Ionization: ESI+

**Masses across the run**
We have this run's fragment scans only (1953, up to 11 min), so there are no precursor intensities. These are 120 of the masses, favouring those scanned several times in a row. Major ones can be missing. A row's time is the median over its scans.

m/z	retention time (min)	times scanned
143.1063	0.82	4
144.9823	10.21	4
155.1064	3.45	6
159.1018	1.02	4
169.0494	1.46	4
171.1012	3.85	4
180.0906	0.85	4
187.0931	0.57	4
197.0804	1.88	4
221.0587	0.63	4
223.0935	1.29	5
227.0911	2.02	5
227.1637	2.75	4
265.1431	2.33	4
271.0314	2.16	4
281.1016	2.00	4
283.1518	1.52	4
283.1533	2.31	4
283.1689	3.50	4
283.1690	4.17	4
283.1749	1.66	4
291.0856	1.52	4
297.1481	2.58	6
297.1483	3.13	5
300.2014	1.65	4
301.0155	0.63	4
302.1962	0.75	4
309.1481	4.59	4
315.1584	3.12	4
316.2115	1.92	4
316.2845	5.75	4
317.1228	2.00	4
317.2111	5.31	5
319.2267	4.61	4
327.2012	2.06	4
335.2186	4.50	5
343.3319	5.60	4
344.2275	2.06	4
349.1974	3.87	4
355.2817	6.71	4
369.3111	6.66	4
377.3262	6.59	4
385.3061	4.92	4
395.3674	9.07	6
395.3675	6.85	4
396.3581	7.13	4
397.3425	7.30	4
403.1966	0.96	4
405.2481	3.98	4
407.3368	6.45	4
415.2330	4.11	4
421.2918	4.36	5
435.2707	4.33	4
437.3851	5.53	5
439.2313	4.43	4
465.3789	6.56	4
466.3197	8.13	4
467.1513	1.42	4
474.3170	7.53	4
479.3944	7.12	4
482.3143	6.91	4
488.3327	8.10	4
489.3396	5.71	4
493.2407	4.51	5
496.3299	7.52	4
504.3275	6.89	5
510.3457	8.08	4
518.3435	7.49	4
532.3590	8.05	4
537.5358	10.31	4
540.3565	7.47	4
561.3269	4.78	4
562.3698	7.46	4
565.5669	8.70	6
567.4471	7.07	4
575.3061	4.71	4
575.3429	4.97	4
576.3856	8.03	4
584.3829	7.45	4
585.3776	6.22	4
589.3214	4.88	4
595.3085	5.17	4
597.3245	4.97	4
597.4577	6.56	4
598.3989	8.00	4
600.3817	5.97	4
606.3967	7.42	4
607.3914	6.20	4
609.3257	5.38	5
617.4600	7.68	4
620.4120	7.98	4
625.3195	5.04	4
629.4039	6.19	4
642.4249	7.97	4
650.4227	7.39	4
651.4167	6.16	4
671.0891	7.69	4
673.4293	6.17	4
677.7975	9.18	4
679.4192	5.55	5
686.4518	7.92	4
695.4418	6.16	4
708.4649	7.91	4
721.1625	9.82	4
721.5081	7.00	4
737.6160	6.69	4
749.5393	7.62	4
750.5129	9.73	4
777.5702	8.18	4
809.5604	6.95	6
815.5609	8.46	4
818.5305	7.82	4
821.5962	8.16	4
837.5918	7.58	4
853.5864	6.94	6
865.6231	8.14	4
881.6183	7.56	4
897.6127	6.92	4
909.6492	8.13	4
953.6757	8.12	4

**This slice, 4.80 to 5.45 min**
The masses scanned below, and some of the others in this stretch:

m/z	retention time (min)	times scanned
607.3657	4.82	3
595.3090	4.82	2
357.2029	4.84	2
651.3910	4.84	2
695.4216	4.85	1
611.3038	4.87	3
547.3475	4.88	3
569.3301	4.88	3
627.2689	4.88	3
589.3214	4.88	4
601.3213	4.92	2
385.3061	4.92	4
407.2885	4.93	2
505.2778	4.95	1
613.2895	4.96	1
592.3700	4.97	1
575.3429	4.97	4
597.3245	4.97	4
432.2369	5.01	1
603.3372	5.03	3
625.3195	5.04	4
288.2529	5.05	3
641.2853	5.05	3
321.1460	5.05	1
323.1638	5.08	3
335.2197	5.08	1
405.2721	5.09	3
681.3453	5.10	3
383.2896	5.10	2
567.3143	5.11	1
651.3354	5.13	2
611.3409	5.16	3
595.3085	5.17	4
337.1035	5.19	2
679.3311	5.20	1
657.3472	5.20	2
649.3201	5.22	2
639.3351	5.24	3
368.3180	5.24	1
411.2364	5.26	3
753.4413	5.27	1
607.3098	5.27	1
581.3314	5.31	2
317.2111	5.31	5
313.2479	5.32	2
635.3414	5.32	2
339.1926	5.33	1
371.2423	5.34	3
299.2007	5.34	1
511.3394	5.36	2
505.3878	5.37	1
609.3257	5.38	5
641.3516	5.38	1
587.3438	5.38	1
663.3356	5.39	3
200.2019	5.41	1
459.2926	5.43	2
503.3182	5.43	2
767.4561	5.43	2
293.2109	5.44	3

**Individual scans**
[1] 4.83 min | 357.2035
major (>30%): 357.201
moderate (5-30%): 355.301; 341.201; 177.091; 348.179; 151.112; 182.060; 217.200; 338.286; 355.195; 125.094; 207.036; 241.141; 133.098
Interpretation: Ion formula probably C20H30NaO4+. A better scan would help confirm this.

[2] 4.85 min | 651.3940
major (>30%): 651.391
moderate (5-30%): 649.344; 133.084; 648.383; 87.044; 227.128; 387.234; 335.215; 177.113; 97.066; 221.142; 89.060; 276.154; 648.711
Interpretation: Ion formula probably C36H59O8S+. A better scan would help confirm this.

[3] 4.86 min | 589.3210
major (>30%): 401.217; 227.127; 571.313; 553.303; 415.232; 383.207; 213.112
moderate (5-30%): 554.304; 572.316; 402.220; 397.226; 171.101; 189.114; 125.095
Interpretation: Ion formula probably C29H49O12+.
Fragment ions:
125.095 = C8H13O+
171.101 = C9H15O3+
213.112 = C11H17O4+
227.127 = C12H19O4+
383.207 = C20H31O7+
401.217 = C20H33O8+
415.232 = C21H35O8+

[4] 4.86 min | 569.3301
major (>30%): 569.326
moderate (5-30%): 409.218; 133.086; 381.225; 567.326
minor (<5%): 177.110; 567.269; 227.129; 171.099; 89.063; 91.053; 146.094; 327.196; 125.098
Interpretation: Small ions: 133.086 C6H13O3+.

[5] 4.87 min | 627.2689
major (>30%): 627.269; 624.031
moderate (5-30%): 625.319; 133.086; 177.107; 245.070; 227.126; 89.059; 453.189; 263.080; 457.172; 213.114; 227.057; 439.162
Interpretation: Ion formula probably C36H39N2O8+. This ion alone may not settle the call.

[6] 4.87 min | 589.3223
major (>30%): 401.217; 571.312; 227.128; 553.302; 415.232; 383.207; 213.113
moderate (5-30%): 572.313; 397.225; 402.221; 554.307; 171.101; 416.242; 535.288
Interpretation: Ion formula probably C29H49O12+.
Fragment ions:
171.101 = C9H15O3+
227.128 = C12H19O4+
383.207 = C20H31O7+
401.217 = C20H33O8+
415.232 = C21H35O8+
535.288 = C29H43O9+ loss of 3 H2O
571.312 = C29H47O11+ loss of H2O

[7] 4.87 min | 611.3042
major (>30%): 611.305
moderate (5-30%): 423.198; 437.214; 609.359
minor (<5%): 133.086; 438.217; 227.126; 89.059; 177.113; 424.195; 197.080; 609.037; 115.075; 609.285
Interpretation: Ion formula probably C29H48NaO12+.
Fragment ions:
89.059 = C4H9O2+
115.075 = C6H11O2+
133.086 = C6H13O3+
197.080 = C10H13O4+
227.126 = C10H20NaO4+
423.198 = C20H32NaO8+
611.305 = C29H48NaO12+ (precursor)

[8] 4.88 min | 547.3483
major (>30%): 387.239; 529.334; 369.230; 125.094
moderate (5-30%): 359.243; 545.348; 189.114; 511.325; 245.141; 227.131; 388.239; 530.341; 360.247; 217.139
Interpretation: The ion is C28H51O10+. A better scan would help confirm this.

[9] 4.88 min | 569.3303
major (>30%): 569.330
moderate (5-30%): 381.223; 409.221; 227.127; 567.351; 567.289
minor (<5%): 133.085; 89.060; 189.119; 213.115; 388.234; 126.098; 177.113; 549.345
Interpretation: Ion formula probably C30H49O10+. A better scan would help confirm this.

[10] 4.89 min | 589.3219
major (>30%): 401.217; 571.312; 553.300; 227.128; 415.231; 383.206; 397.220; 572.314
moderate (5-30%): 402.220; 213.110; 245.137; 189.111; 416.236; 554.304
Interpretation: Ion formula probably C29H49O12+.
Fragment ions:
189.111 = C9H17O4+
245.137 = C12H21O5+
383.206 = C20H31O7+
397.220 = C21H33O7+
401.217 = C20H33O8+
415.231 = C21H35O8+
553.300 = C29H45O10+ loss of 2 H2O

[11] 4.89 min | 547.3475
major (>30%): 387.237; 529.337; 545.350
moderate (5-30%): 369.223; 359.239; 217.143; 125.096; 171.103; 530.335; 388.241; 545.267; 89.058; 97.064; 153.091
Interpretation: Ion formula probably C28H51O10+.
Fragment ions:
97.064 = C6H9O+
125.096 = C8H13O+
153.091 = C9H13O2+
217.143 = C11H21O4+
387.237 = C20H35O7+
529.337 = C28H49O9+ loss of H2O

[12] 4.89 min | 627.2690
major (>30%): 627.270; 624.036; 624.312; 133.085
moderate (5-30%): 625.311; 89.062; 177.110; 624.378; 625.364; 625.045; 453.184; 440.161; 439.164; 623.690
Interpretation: Ion formula probably C36H39N2O8+. This ion alone may not settle the call. Some main peaks are unassigned, so the spectrum may be mixed.

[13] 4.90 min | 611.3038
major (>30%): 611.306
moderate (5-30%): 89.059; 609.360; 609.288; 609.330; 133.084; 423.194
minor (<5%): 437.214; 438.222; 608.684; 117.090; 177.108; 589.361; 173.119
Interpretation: The ion is C29H48NaO12+. A better scan would help confirm this.

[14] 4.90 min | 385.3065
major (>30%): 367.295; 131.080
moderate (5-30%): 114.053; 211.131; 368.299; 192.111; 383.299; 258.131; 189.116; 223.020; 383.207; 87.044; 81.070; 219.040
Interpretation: Ion formula probably C21H41N2O4+. Estimated probability 0.76.
Fragment ions:
81.070 = C6H9+
87.044 = C4H7O2+
131.080 = C5H11N2O2+
367.295 = C21H39N2O3+ loss of H2O

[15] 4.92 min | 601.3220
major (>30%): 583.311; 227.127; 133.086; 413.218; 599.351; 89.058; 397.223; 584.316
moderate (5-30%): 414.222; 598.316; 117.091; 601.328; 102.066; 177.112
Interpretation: Ion formula probably C30H49O12+. A better scan would help confirm this.

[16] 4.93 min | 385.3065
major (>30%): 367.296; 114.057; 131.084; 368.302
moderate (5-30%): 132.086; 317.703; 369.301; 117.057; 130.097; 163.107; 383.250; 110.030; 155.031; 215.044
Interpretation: Ion formula probably C21H41N2O4+.

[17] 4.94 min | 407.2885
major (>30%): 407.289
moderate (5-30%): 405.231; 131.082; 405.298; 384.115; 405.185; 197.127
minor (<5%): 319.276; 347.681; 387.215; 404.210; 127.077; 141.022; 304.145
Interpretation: Ion formula probably C21H40N2NaO4+. This ion alone may not settle the call.

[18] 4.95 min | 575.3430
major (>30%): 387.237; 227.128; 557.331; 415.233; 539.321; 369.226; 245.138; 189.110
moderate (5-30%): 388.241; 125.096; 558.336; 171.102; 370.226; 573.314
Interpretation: Ion formula probably C29H51O11+.
Fragment ions:
125.096 = C8H13O+
171.102 = C9H15O3+
227.128 = C12H19O4+
245.138 = C12H21O5+
369.226 = C20H33O6+
387.237 = C20H35O7+
415.233 = C21H35O8+
539.321 = C29H47O9+ loss of 2 H2O
557.331 = C29H49O10+ loss of H2O

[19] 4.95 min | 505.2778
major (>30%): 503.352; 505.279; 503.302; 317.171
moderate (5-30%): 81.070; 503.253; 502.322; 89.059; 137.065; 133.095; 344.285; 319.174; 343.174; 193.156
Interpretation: Ion formula probably C28H41O8+. A better scan would help confirm this. Some main peaks are unassigned, so the spectrum may be mixed.

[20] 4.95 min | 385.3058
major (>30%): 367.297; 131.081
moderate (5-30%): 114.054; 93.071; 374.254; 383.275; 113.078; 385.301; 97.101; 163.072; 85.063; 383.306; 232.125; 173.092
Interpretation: Ion formula probably C21H41N2O4+.

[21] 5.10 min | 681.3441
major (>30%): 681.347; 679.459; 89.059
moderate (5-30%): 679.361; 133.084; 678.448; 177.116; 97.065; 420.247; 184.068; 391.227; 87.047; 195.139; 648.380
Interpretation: Small ions: 97.065 C6H9O+, 89.059 C4H9O2+.

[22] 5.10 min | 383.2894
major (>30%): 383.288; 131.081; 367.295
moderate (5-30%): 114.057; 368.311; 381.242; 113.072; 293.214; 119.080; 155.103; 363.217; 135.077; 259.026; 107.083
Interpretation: Ion formula probably C21H39N2O4+. A better scan would help confirm this.

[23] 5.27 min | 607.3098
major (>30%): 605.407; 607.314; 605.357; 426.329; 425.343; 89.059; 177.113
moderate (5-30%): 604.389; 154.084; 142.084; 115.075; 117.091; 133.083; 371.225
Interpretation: Small ions: 117.091 C6H13O2+.

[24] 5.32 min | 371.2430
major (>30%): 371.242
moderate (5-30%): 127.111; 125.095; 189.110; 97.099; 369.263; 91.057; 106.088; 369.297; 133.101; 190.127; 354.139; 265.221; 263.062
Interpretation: Ion formula probably C20H35O6+. A better scan would help confirm this.

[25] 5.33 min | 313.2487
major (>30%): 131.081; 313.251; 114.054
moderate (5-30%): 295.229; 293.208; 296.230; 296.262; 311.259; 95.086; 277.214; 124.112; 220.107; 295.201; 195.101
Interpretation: Small ions: 131.081 C5H11N2O2+, 124.112 C8H14N+, 114.054 C5H8NO2+. Formula candidates: C17H33N2O3+, score 0.13.

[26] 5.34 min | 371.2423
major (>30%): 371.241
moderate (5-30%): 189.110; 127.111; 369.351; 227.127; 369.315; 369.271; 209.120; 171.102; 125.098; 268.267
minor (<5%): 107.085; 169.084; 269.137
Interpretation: Ion formula probably C20H35O6+. A better scan would help confirm this.

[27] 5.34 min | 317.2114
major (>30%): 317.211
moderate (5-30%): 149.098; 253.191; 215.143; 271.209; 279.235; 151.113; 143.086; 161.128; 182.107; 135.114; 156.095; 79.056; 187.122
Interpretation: Ion formula probably C20H29O3+.

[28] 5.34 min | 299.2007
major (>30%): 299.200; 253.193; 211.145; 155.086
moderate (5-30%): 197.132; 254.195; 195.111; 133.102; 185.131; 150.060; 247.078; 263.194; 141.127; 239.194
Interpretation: The ion is C20H27O2+.

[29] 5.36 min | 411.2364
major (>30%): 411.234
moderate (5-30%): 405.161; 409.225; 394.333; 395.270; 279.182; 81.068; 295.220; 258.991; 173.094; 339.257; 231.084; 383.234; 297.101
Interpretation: Unassigned.

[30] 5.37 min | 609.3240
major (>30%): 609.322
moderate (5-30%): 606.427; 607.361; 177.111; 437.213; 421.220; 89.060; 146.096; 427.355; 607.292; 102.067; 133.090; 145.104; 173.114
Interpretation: Ion formula probably C30H50NaO11+. This ion alone may not settle the call.

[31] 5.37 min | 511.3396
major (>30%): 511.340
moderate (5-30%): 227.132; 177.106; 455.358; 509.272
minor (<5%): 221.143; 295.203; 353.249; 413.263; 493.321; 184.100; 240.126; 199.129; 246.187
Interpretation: Ion formula probably C30H48NaO5+. A better scan would help confirm this.

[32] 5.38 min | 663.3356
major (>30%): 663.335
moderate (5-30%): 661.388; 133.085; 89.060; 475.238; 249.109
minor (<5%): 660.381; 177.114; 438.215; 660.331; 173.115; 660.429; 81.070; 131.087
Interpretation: Ion formula probably C33H52NaO12+. A better scan would help confirm this.

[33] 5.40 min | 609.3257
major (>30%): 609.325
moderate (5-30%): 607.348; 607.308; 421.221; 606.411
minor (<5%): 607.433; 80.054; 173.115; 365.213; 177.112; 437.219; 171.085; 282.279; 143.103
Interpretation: Ion formula probably C30H50NaO11+. This ion alone may not settle the call.

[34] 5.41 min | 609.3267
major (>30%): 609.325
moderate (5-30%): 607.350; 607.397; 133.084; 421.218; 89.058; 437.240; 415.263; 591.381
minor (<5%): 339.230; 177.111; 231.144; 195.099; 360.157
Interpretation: Ion formula probably C30H50NaO11+. This ion alone may not settle the call.

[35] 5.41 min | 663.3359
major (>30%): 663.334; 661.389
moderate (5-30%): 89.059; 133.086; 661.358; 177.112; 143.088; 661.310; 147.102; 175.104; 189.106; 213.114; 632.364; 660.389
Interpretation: Ion formula probably C33H52NaO12+. A better scan would help confirm this.

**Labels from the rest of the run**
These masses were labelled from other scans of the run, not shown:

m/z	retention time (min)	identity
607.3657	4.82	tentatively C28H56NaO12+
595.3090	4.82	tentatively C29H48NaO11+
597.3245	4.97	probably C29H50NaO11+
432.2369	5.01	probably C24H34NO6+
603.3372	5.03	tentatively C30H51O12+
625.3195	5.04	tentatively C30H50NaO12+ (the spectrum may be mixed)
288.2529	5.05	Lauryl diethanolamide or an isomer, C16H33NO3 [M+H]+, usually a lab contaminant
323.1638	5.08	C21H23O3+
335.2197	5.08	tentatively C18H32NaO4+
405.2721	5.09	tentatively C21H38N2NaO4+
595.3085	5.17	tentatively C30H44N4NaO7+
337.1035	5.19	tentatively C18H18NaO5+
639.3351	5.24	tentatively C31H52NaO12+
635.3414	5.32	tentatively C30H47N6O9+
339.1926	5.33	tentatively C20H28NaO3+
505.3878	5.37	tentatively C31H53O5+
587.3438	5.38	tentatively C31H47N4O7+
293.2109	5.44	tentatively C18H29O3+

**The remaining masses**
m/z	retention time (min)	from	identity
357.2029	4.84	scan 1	tentatively C20H30NaO4+
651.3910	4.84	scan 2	tentatively C36H59O8S+
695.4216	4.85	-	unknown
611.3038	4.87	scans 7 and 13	tentatively C29H48NaO12+
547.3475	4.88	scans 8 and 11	probably C28H51O10+
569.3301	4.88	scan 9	tentatively C30H49O10+
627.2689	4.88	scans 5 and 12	tentatively C36H39N2O8+
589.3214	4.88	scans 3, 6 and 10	tentatively C29H49O12+
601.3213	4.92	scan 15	tentatively C30H49O12+
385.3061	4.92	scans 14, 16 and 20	tentatively C21H41N2O4+
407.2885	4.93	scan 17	tentatively C21H40N2NaO4+
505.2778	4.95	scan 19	tentatively C28H41O8+ (the spectrum may be mixed)
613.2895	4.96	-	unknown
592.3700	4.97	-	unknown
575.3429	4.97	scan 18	tentatively C29H51O11+
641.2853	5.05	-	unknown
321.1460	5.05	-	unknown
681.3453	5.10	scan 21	unknown
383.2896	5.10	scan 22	tentatively C21H39N2O4+
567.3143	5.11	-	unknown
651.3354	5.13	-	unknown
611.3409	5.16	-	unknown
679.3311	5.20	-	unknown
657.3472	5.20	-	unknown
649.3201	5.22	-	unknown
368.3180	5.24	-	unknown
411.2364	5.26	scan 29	unknown
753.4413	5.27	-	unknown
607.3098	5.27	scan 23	unknown
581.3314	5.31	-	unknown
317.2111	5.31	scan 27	tentatively C20H29O3+
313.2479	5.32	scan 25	unknown
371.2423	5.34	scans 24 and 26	tentatively C20H35O6+
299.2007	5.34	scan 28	probably C20H27O2+
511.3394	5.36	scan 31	tentatively C30H48NaO5+
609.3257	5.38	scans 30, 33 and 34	tentatively C30H50NaO11+
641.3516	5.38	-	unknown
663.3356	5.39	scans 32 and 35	tentatively C33H52NaO12+
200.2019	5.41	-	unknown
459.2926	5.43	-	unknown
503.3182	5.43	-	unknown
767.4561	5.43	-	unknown